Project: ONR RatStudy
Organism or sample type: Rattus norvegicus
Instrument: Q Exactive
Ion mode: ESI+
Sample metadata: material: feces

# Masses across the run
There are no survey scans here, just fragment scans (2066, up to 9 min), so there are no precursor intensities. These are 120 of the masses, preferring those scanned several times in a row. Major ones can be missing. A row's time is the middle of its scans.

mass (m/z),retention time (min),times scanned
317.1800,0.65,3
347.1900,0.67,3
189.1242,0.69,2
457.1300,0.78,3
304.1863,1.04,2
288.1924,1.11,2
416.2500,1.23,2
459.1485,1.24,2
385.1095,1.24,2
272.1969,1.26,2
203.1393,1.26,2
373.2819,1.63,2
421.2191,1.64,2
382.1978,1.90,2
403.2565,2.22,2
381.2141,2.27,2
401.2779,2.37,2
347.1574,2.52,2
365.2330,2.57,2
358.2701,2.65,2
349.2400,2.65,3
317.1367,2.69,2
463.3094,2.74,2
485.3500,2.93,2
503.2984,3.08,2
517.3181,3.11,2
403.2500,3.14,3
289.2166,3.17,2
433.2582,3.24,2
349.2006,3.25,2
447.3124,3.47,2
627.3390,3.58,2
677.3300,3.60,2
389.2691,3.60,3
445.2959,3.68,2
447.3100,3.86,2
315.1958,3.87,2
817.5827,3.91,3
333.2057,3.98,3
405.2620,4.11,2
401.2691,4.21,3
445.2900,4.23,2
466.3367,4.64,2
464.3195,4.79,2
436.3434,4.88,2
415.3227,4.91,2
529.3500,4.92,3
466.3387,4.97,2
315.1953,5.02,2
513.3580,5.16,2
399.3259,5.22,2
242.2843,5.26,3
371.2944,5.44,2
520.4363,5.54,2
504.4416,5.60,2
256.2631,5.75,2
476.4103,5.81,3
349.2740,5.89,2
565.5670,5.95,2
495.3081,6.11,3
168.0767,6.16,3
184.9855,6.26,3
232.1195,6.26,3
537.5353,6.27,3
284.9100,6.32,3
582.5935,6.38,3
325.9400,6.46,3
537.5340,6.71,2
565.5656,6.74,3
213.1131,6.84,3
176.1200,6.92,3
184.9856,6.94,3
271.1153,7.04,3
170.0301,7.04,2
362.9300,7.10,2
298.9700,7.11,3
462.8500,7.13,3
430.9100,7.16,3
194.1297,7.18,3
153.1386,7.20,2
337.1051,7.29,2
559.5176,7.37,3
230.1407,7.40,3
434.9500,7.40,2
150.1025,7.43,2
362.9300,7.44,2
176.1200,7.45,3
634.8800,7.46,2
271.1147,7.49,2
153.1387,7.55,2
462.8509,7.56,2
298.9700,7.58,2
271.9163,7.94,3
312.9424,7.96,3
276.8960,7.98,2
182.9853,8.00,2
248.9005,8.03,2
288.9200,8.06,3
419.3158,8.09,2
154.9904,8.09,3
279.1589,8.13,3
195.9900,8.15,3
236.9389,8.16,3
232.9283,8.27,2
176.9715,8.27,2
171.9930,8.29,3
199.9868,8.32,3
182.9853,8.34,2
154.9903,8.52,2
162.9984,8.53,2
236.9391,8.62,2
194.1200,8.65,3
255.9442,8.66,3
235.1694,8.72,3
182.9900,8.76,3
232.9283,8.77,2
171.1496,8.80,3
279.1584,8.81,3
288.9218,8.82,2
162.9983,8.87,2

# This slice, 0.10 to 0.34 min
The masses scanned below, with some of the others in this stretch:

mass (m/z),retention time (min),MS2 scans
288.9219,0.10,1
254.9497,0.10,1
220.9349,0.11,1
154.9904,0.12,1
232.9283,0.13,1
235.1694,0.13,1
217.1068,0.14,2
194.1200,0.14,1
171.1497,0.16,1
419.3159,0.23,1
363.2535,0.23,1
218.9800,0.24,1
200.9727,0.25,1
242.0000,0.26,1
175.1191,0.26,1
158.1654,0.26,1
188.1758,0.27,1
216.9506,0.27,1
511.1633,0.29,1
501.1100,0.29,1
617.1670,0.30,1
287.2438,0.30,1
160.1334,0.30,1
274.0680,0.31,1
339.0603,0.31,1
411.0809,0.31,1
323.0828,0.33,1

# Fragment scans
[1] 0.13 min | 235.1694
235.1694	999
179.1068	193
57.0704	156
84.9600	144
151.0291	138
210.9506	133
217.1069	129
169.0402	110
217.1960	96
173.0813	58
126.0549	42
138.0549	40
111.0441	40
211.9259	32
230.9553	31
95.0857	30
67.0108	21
[M+H]+ of C15H22O2; best candidate, uncertain: 3,5-Ditert-butyl-4-hydroxybenzaldehyde, CC(C)(C)c1cc(C=O)cc(C(C)(C)C)c1O.

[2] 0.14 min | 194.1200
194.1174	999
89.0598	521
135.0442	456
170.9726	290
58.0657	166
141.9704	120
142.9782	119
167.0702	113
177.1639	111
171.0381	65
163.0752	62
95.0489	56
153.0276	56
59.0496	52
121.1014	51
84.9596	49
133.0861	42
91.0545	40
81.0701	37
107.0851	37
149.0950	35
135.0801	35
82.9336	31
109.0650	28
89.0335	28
Likely formula C11H15NO2 ([M+H]+, ion C11H16NO2+). Confidence 0.86.
Fragment ions: 58.0657: C3H8N+ (C8H8O2 lost) | 59.0496: C3H7O+ (C8H9NO lost) | 81.0701: C6H9+ (C5H7NO2 lost) | 91.0545: C7H7+ (C4H9NO2 lost) | 95.0489: C6H7O+ (C5H9NO lost) | 107.0851: C8H11+ (C3H5NO2 lost) | 109.0650: C7H9O+ (C4H7NO lost) | 121.1014: C9H13+ (C2H3NO2 lost) | 135.0442: C8H7O2+ (C3H9N lost) | 135.0801: C9H11O+ (C2H5NO lost) | 163.0752: C10H11O2+ (CH5N lost) | 194.1174: precursor

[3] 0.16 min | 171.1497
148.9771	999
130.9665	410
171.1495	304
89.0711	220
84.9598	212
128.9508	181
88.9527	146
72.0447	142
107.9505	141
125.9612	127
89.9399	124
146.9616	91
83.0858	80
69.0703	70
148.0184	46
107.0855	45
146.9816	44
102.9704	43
Tentative composition C9H19N2O+. Some main peaks are unassigned, so the spectrum may be mixed.

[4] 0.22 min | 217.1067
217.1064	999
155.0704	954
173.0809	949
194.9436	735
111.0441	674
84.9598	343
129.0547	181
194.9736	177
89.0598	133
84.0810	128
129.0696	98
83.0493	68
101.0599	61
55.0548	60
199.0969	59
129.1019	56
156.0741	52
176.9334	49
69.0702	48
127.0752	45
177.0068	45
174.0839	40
By mass alone: 89.0598 C4H9O2+, 84.0810 C5H10N+, 55.0548 C4H7+. Formula: undetermined. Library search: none.

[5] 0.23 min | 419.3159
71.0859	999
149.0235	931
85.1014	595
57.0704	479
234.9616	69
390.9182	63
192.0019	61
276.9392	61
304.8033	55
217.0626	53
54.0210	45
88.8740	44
Likely formula C26H42O4 ([M+H]+, ion C26H43O4+). Confidence 0.97. Class: Benzene and substituted derivatives.
Fragment ions: 57.0704: C4H9+ | 71.0859: C5H11+ | 85.1014: C6H13+ | 149.0235: C8H5O3+

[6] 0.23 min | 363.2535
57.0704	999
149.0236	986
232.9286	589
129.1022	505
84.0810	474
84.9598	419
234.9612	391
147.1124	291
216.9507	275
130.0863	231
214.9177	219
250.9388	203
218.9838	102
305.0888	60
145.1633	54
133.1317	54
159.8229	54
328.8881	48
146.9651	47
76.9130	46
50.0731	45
By mass alone: 147.1124 C6H15N2O2+, 84.0810 C5H10N+, 57.0704 C4H9+. Formula: undetermined. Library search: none.

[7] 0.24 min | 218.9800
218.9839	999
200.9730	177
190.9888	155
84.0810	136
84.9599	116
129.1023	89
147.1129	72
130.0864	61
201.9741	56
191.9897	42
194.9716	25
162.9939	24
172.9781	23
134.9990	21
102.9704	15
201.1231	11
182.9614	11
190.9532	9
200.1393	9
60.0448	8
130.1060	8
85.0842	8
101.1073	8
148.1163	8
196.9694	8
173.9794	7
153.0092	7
Reads as inorganic or metal-containing ion. This scan alone may not settle the call. Confidence 0.78.

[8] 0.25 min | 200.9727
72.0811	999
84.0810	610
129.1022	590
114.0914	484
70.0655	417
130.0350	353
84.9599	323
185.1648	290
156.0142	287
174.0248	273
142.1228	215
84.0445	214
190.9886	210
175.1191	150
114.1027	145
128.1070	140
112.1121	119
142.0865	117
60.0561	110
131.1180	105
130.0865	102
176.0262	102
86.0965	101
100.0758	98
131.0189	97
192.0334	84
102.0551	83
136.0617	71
Tentative composition C7H2N2NaO2S+. Another ion of the same compound would help confirm this. Some main peaks are unassigned, so the spectrum may be mixed.

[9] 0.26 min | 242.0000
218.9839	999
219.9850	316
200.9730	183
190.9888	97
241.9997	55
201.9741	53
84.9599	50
Reads as inorganic or metal-containing ion. Confidence 0.80.

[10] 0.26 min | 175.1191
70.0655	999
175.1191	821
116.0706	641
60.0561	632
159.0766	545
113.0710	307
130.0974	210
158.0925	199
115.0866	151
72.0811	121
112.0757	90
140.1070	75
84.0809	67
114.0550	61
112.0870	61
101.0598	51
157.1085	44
Level 3: C6H14N4O2 | [M+H]+ | Arginine or isomer | N=C(N)NCCCC(N)C(=O)O. Compound class: Organic acids and derivatives / Carboxylic acids and derivatives.
Fragment ions: 70.0655: C4H8N+ (C2H7N3O2 lost) | 72.0811: C4H10N+ (C2H5N3O2 lost) | 112.0870: C5H10N3+ (CH5NO2 lost) | 113.0710: C5H9N2O+ (CH6N2O lost) | 115.0866: C5H11N2O+ (CH4N2O lost) | 116.0706: C5H10NO2+ (CH5N3 lost) | 130.0974: C5H12N3O+ (CH3NO lost) | 157.1085: C6H13N4O+ (H2O lost) | 158.0925: C6H12N3O2+ (NH3 lost) | 175.1191: precursor

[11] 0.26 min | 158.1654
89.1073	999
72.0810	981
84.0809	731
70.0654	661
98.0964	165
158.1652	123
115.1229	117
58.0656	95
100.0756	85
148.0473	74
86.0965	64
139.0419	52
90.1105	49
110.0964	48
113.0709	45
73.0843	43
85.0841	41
Likely formula C8H19N3 ([M+H]+, ion C8H20N3+). Confidence 0.95. Class: Organonitrogen compounds.
Candidates for C8H19N3 [M+H]+, with the chance of each: 15% NCC=CCNCCCCN (in silico) | 3% CNCCCNCC=CCN (in silico) | 82% none of these
Fragment ions: 58.0656: C3H8N+ (C5H12N2 lost) | 70.0654: C4H8N+ (C4H12N2 lost) | 72.0810: C4H10N+ (C4H10N2 lost) | 84.0809: C5H10N+ (C3H10N2 lost) | 86.0965: C5H12N+ (C3H8N2 lost) | 89.1073: C4H13N2+ (C4H7N lost) | 98.0964: C6H12N+ (C2H8N2 lost) | 115.1229: C6H15N2+ (C2H5N lost) | 158.1652: precursor

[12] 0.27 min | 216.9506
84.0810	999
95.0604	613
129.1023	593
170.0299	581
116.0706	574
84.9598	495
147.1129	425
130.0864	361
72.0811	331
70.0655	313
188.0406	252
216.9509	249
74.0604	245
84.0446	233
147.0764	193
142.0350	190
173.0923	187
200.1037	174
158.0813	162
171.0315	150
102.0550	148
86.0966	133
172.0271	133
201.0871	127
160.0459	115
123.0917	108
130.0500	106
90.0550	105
Formula: undetermined. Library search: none.

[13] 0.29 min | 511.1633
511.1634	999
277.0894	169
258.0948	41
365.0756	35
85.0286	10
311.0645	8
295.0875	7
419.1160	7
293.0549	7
Tentative composition C18H32NaO15+. Confidence 0.60.
Fragment ions: 85.0286: C4H5O2+ | 277.0894: C9H18NaO8+ | 419.1160: C15H24NaO12+ (C3H8O3 lost) | 511.1634: precursor

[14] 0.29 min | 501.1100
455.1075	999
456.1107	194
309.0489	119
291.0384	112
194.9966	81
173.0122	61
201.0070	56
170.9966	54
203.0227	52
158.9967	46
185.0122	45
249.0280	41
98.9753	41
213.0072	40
Reads as metal adduct ion. Confidence 0.56.

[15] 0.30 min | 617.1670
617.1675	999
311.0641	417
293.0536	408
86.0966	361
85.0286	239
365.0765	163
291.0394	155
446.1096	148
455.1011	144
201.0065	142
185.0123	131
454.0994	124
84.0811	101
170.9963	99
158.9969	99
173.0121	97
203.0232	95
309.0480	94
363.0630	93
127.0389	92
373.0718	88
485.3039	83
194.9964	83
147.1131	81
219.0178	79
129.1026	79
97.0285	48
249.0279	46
By mass alone: 129.1026 C6H13N2O+, 86.0966 C5H12N+, 85.0286 C4H5O2+, 84.0811 C5H10N+. Formula: undetermined. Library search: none.

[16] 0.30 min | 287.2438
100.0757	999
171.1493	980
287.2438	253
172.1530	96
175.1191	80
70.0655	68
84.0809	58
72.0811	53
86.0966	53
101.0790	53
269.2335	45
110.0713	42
Likely N1,N12-Diacetylspermine, CC(=O)NCCCNCCCCNCCCNC(C)=O (C14H30N4O2, [M+H]+). Confidence 0.73. Class: Carboximidic acids and derivatives.
Candidates for C14H30N4O2 [M+H]+, with the chance of each: 73% N1,N12-Diacetylspermine, CC(=O)NCCCNCCCCNCCCNC(C)=O | 27% none of these
Fragment ions: 70.0655: C4H8N+ | 72.0811: C4H10N+ | 84.0809: C5H10N+ | 86.0966: C5H12N+ | 100.0757: C5H10NO+ (*CCCNC(C)=O) | 110.0713: C5H8N3+ | 171.1493: C9H19N2O+ (*CCCCNCCCNC(C)=O) | 175.1191: C6H15N4O2+ (C8H16 lost) | 269.2335: C14H29N4O+ (H2O lost) | 287.2438: precursor

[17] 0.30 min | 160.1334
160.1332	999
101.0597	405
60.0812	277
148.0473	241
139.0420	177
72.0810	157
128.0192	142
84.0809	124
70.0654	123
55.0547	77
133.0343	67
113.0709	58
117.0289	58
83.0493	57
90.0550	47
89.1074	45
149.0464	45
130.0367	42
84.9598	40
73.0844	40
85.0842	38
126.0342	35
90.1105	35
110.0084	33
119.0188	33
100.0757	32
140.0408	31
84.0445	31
Tentative composition C8H18NO2+. This scan alone may not settle the call. Confidence 0.83.
Fragment ions: 55.0547: C4H7+ (C4H11NO2 lost) | 60.0812: C3H10N+ (C5H8O2 lost) | 70.0654: C4H8N+ (C4H10O2 lost) | 72.0810: C4H10N+ (C4H8O2 lost) | 83.0493: C5H7O+ | 84.0445: C4H6NO+ | 84.0809: C5H10N+ (C3H8O2 lost) | 90.0550: C3H8NO2+ (C5H10 lost) | 100.0757: C5H10NO+ (C3H8O lost) | 101.0597: C5H9O2+ (C3H9N lost) | 160.1332: precursor

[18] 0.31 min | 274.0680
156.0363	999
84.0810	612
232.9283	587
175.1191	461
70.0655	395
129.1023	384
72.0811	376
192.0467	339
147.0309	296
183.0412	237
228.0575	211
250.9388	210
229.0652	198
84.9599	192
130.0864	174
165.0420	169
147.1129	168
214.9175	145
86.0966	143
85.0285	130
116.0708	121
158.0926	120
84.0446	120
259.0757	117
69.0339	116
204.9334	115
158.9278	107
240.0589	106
By mass alone: 116.0708 C5H10NO2+, 86.0966 C5H12N+, 85.0285 C4H5O2+, 84.0810 C5H10N+, 84.0446 C4H6NO+, 72.0811 C4H10N+, 70.0655 C4H8N+, 69.0339 C4H5O+. Formula: undetermined. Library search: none.

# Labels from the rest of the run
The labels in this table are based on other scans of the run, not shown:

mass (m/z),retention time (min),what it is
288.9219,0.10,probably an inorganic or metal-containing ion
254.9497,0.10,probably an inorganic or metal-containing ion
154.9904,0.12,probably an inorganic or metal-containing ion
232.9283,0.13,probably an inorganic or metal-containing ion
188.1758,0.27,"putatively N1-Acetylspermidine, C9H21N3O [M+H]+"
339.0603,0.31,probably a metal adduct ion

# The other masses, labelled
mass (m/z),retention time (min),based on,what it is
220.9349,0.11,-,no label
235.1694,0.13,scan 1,"tentatively 3,5-Ditert-butyl-4-hydroxybenzaldehyde, C15H22O2 [M+H]+, usually a lab contaminant"
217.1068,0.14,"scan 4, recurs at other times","no label (perhaps background, or a peak's tail)"
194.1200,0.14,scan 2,probably C11H15NO2 [M+H]+
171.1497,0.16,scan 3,tentatively C9H19N2O+ (the spectrum may be mixed)
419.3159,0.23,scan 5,probably C26H42O4 [M+H]+
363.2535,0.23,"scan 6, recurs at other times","no label (perhaps background, or a peak's tail)"
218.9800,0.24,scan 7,probably an inorganic or metal-containing ion
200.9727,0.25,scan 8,tentatively C7H2N2NaO2S+ (the spectrum may be mixed)
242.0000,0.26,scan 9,probably an inorganic or metal-containing ion
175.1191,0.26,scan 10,"tentatively Arginine or an isomer, C6H14N4O2 [M+H]+"
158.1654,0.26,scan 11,probably C8H19N3 [M+H]+
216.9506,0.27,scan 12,no label
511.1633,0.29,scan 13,tentatively C18H32NaO15+
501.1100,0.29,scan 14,probably a metal adduct ion
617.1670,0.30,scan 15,no label
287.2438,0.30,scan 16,"likely N1,N12-Diacetylspermine, C14H30N4O2 [M+H]+"
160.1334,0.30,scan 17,tentatively C8H18NO2+
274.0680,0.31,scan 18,no label
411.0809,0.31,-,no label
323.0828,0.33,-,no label